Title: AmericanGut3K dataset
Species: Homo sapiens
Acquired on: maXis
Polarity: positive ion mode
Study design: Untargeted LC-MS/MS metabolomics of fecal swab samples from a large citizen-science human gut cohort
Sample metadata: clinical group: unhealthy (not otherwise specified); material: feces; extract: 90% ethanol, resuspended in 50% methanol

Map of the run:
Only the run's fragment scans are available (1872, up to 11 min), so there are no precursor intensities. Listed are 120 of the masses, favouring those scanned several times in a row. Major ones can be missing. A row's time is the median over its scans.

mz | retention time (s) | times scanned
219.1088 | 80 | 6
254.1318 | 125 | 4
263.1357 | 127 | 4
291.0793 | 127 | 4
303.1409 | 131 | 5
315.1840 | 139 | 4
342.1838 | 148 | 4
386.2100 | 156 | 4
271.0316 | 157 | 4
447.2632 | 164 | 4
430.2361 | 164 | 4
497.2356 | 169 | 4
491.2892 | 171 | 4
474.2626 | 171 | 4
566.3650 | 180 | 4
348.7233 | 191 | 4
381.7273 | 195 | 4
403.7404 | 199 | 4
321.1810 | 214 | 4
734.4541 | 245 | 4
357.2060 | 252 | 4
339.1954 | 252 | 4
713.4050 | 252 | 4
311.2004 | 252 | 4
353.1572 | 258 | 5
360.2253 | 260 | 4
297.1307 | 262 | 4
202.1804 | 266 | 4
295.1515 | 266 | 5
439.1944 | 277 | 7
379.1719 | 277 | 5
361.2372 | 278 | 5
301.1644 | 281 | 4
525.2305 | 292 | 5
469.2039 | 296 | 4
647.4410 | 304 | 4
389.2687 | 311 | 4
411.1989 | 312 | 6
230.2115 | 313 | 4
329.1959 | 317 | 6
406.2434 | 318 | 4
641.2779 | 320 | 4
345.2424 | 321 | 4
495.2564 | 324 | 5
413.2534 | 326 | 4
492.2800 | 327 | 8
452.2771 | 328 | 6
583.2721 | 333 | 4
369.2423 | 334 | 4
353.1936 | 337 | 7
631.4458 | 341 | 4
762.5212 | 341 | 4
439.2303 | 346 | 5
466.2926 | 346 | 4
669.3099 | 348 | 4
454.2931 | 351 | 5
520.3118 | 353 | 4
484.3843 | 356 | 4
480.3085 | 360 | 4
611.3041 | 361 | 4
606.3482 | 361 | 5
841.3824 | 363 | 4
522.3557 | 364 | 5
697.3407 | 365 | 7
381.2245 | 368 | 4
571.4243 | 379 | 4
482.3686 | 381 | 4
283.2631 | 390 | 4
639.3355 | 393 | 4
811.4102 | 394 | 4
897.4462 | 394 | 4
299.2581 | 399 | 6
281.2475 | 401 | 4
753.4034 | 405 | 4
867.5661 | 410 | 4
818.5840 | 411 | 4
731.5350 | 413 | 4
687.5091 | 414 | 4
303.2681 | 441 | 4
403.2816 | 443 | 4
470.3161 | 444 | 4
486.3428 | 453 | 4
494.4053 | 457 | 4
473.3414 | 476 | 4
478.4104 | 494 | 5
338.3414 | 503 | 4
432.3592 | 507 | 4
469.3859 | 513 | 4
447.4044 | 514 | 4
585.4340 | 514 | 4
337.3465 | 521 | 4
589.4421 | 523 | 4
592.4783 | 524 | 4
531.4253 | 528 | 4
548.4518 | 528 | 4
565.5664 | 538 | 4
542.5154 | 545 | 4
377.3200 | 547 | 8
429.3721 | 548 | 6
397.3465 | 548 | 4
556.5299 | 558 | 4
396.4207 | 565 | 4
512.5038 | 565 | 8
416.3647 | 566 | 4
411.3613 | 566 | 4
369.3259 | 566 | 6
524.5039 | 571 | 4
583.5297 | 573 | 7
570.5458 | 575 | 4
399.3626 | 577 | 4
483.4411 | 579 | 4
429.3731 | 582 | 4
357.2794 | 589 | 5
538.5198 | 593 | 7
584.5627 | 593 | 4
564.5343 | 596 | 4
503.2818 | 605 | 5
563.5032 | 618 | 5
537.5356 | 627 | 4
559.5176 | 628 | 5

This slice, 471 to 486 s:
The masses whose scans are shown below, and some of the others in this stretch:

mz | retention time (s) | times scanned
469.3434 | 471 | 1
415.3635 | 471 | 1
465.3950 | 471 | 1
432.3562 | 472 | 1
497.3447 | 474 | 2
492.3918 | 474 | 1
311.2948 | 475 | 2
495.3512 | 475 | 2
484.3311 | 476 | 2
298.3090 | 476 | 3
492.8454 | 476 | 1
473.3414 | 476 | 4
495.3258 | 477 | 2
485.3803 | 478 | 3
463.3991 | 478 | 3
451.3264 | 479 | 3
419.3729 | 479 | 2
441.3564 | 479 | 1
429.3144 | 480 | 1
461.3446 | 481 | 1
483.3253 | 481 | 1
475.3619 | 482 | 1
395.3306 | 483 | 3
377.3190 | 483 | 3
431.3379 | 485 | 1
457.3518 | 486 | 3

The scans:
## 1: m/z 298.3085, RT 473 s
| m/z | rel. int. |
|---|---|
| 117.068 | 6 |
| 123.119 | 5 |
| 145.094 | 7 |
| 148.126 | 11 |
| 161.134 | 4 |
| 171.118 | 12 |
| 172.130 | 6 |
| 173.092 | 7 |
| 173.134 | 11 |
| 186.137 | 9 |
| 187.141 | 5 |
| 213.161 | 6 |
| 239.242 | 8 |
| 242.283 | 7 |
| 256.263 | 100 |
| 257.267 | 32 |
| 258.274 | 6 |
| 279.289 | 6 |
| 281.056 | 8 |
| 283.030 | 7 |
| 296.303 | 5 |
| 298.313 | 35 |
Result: Likely formula C19H39NO ([M+H]+, ion C19H40NO+). A better scan would help confirm this. Confidence 0.88.
Ranked candidates for C19H39NO [M+H]+: Hexadecanoic acid propylamide, CCCCCCCCCCCCCCCC(=O)NCCC 0.29 | Palmitoylisopropylamide, CCCCCCCCCCCCCCCC(=O)NC(C)C 0.04 | none of these 0.67

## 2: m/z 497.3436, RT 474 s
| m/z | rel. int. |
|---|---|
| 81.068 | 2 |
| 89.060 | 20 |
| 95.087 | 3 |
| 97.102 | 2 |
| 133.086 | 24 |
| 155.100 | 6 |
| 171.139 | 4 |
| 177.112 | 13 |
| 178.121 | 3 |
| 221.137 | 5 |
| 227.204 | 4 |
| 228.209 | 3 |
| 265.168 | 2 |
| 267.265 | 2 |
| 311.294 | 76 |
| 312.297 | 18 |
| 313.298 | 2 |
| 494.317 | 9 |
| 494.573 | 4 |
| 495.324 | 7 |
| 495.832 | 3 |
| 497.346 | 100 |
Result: Tentative composition C26H50NaO7+. Confidence 0.57.

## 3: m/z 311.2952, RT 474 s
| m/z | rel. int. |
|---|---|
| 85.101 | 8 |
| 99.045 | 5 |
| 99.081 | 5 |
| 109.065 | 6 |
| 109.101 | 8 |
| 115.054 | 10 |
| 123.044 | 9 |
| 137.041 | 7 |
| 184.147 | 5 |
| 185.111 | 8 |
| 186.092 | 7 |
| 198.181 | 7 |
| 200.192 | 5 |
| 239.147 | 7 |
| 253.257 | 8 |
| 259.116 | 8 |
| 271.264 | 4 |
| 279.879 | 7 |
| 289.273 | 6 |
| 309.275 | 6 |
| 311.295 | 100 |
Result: Assigned product ions: 109.101 C8H13+, 109.065 C7H9O+, 99.081 C6H11O+, 85.101 C6H13+. Tentative composition C20H39O2+.

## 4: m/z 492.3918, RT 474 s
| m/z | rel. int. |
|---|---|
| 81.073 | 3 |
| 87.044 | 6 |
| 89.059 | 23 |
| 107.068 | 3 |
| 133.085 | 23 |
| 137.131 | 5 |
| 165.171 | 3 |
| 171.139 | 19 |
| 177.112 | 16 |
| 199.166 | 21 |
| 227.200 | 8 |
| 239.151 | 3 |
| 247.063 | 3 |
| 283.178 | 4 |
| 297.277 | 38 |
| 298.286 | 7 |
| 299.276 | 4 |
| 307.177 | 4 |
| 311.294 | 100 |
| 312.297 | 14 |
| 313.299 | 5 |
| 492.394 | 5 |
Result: Low-mass fragments fit 171.139 C10H19O2+, 89.059 C4H9O2+, 87.044 C4H7O2+. Commonly read as 89.059 (polyethylene glycol unit), though other structures fit. Formula: undetermined. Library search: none.

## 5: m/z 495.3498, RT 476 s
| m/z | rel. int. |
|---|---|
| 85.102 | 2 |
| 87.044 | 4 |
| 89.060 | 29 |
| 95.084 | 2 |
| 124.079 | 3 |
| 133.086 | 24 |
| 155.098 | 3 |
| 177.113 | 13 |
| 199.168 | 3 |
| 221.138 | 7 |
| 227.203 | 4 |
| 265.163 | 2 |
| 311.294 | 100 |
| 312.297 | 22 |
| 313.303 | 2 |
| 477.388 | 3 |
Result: Tentative composition C32H47O4+. A better scan would help confirm this. Confidence 0.68.

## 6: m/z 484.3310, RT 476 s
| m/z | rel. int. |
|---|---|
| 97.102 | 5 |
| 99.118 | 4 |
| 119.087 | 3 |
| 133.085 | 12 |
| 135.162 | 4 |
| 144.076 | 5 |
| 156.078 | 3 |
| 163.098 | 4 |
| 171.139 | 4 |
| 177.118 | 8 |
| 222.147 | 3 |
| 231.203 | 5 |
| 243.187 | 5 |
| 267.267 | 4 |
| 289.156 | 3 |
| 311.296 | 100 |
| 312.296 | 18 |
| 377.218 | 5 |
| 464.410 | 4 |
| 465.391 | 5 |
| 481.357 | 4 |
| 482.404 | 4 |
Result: Low-mass fragments fit 144.076 C5H10N3O2+, 97.102 C7H13+. Formula: undetermined. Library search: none.

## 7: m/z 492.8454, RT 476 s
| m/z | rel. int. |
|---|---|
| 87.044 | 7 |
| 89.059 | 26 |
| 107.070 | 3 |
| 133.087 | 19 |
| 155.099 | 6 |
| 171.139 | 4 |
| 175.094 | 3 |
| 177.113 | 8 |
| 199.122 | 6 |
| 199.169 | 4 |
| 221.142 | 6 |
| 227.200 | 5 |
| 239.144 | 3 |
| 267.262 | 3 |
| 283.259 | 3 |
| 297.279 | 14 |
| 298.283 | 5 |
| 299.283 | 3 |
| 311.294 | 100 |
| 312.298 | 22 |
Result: Low-mass fragments fit 89.059 C4H9O2+, 87.044 C4H7O2+. Commonly read as 89.059 (polyethylene glycol unit), though other structures fit. Formula: undetermined. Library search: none.

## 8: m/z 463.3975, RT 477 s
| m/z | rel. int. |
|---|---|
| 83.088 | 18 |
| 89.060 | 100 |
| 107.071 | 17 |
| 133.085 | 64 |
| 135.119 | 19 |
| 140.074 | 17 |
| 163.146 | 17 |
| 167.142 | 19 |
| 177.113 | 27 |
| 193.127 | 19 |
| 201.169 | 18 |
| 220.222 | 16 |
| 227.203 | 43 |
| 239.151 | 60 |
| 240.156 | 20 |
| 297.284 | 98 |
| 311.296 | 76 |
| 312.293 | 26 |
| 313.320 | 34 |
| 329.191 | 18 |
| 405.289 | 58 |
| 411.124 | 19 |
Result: Low-mass fragments fit 107.071 C4H11O3+, 89.060 C4H9O2+. Commonly read as 89.060 (polyethylene glycol unit), though other structures fit. Formula: undetermined. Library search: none.

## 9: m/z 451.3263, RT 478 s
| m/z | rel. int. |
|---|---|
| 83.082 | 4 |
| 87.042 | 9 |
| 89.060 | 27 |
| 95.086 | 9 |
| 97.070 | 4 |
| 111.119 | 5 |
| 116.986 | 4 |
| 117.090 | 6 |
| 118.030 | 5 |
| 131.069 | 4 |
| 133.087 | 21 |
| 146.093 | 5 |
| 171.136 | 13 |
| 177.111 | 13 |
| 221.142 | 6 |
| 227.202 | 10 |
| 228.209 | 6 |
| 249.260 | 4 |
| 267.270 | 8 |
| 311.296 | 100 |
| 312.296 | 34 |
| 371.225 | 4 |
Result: Low-mass fragments fit 95.086 C7H11+, 89.060 C4H9O2+. Commonly read as 89.060 (polyethylene glycol unit), though other structures fit. Formula: undetermined. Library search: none.

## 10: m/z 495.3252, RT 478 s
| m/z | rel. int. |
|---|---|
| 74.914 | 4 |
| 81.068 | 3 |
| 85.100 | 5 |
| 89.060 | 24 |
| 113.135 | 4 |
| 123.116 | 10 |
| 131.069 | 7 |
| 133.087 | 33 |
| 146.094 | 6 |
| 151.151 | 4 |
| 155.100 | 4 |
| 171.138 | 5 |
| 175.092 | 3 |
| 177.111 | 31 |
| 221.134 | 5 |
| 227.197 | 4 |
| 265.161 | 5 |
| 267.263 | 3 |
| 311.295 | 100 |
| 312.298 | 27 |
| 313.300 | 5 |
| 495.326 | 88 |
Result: Low-mass fragments fit 171.138 C10H19O2+, 123.116 C9H15+, 89.060 C4H9O2+, 85.100 C6H13+. Commonly read as 89.060 (polyethylene glycol unit), though other structures fit. Formula: undetermined. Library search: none.

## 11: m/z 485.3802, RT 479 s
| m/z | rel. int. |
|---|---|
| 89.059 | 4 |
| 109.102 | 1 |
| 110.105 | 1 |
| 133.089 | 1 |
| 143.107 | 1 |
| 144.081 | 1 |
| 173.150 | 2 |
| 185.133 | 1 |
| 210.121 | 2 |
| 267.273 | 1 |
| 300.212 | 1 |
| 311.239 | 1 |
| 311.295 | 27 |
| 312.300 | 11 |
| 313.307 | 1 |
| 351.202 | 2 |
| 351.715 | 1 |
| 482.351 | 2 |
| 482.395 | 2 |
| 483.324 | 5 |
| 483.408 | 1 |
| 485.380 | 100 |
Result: Tentative composition C28H53O6+. A better scan would help confirm this. Confidence 0.73.
Ranked candidates for C28H52O6 [M+H]+: C=C(C)C(=O)OCCOCCOCCOC(=O)CCCCCCCCCCCCCCCCC 0.17 | none of these 0.83

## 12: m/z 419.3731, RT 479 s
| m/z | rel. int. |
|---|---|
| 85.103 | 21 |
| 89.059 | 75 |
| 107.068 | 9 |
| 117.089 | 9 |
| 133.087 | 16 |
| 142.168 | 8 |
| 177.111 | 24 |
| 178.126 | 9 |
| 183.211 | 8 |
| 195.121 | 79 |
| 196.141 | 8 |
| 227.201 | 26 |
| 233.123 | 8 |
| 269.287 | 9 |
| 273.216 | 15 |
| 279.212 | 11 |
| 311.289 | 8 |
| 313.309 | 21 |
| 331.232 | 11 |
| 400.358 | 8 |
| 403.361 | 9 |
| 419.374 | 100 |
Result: Likely formula C24H50O5 ([M+H]+, ion C24H51O5+).

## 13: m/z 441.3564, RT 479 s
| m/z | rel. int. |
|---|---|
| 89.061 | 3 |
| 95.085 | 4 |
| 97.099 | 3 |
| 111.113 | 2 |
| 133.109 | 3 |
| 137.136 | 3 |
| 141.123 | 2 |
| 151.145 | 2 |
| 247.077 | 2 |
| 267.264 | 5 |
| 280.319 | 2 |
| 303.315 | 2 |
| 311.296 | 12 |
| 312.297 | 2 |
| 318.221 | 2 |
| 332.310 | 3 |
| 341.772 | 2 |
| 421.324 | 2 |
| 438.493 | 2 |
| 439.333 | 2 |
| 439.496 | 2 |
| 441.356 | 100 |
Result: Elutes with scan 12, and the two masses fit one molecule, C24H50O5, as [M+H]+ there and [M+Na]+ here. Going by this scan only: Tentative composition C26H49O5+. A better scan would help confirm this.

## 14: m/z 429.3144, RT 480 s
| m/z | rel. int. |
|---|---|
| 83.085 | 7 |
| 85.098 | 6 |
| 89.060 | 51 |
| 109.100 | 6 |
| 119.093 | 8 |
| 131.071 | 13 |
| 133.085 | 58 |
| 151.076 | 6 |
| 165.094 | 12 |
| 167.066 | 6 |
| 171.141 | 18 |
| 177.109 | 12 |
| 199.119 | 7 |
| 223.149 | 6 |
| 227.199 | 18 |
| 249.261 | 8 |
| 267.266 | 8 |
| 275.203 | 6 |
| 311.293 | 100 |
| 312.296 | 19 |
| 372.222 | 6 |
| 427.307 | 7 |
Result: Low-mass fragments fit 131.071 C6H11O3+, 89.060 C4H9O2+, 83.085 C6H11+. Commonly read as 89.060 (polyethylene glycol unit), though other structures fit. Formula: undetermined. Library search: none.

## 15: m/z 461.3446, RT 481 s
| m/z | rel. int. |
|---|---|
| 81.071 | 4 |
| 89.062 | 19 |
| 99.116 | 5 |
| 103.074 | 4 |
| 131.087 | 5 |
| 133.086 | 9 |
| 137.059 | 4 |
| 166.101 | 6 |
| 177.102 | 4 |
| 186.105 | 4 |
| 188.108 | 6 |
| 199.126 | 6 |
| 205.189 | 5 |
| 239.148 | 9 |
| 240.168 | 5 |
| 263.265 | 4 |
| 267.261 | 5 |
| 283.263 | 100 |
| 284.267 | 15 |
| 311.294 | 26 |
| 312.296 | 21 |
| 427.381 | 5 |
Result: Tentative composition C25H49O7+. A better scan would help confirm this. Confidence 0.71.

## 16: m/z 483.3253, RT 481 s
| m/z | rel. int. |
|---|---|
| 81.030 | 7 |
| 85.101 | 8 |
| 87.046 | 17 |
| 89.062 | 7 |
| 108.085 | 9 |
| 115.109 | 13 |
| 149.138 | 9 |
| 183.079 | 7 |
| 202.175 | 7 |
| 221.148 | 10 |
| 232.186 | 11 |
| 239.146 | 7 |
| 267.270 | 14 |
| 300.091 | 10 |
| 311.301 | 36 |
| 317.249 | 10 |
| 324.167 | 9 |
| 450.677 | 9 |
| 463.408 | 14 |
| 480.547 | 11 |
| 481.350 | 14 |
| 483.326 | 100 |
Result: Tentative composition C26H47N2O4S+. Another ion of the same compound would help confirm this.

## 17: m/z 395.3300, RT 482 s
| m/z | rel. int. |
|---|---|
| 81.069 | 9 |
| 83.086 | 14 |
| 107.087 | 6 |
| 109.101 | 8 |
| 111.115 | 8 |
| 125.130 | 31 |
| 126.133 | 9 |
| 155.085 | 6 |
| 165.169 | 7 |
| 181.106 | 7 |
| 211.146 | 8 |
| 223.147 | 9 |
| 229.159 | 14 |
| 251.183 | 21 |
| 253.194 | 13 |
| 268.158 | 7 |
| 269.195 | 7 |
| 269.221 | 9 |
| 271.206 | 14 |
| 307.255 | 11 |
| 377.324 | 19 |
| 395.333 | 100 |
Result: Low-mass fragments fit 155.085 C12H11+, 109.101 C8H13+, 83.086 C6H11+. Formula: undetermined. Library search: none.

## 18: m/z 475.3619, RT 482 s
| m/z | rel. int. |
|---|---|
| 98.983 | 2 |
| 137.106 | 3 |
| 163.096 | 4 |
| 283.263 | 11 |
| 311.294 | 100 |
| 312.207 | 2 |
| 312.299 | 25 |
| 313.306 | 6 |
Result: [M+H]+ of C26H50O7; probably 2-[2-[2-(2-octadecanoyloxyethoxy)ethoxy]ethoxy]acetic acid, CCCCCCCCCCCCCCCCCC(=O)OCCOCCOCCOCC(=O)O or a near isomer. Confidence 0.79. Class: Carboxylic acids and derivatives.

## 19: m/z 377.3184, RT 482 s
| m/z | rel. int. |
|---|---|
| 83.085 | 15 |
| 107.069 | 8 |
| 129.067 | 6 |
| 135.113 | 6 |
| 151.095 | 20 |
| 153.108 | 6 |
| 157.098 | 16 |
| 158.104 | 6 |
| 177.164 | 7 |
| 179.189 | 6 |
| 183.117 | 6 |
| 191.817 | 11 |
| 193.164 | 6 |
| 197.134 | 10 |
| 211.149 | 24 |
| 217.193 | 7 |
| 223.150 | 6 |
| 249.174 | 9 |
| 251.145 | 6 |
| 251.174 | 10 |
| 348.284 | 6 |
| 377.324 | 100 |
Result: Low-mass fragments fit 83.085 C6H11+. Formula: undetermined. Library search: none.

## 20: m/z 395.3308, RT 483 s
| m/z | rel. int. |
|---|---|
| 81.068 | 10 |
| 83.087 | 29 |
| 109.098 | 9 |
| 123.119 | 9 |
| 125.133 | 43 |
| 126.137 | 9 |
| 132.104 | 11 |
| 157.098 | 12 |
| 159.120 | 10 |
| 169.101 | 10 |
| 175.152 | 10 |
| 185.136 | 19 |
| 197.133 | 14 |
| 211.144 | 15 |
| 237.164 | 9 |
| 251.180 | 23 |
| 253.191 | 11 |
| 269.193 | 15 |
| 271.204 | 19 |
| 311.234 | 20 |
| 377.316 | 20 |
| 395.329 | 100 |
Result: Ion formula C28H43O+; adduct and structure open.

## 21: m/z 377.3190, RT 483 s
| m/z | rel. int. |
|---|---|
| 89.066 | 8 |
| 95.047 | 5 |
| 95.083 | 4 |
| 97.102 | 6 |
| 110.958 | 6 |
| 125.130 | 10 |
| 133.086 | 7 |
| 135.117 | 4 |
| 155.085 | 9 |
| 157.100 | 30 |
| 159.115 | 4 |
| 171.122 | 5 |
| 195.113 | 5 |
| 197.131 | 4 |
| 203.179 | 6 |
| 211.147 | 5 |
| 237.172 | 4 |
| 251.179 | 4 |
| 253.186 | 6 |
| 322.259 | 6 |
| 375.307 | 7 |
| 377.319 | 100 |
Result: Tentative composition C28H41+. Another ion of the same compound would help confirm this.

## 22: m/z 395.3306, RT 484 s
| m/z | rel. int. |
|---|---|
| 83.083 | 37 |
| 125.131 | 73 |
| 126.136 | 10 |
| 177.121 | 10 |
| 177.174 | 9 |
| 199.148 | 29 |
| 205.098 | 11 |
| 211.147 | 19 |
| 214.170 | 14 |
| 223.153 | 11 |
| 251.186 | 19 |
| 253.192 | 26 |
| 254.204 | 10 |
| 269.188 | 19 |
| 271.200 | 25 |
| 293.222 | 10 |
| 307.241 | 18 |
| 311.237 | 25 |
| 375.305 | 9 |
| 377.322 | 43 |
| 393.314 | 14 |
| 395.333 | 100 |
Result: Low-mass fragments fit 125.131 C9H17+. Formula: undetermined. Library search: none.

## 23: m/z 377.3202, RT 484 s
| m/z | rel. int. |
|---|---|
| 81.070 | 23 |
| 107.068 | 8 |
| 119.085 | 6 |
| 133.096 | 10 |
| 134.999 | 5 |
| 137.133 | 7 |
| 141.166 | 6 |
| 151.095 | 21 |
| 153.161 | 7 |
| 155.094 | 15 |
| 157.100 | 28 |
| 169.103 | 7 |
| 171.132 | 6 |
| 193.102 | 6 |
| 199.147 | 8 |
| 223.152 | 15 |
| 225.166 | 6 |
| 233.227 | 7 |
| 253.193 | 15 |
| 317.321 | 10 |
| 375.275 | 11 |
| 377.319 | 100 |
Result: Assigned ions: 157.100 C12H13+, 81.070 C6H9+. Tentative composition C28H41+.

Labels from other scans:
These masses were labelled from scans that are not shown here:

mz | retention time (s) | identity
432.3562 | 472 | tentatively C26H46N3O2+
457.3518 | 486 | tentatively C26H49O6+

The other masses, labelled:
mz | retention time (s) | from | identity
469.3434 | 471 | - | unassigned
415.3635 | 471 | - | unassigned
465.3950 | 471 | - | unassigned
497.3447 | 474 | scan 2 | tentatively C26H50NaO7+
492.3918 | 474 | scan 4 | unassigned
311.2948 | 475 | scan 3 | tentatively C20H39O2+
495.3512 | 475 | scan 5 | tentatively C32H47O4+
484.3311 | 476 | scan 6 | unassigned
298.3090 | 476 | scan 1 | probably C19H39NO [M+H]+
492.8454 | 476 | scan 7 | unassigned
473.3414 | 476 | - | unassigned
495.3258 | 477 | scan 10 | unassigned
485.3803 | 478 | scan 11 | tentatively C28H53O6+
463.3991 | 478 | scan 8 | unassigned
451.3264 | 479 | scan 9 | unassigned
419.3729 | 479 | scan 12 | probably C24H50O5 [M+H]+
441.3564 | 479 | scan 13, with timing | tentatively C26H49O5+, though it may just be [M+Na]+ of the molecule that gives 419.3729 (C24H50O5)
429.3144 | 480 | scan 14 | unassigned
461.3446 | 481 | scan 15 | tentatively C25H49O7+
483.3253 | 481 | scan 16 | tentatively C26H47N2O4S+
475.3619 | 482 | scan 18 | likely 2-[2-[2-(2-octadecanoyloxyethoxy)ethoxy]ethoxy]acetic acid or an isomer, C26H50O7 [M+H]+, usually a lab contaminant
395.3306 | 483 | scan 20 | probably C28H43O+
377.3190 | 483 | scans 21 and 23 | tentatively C28H41+
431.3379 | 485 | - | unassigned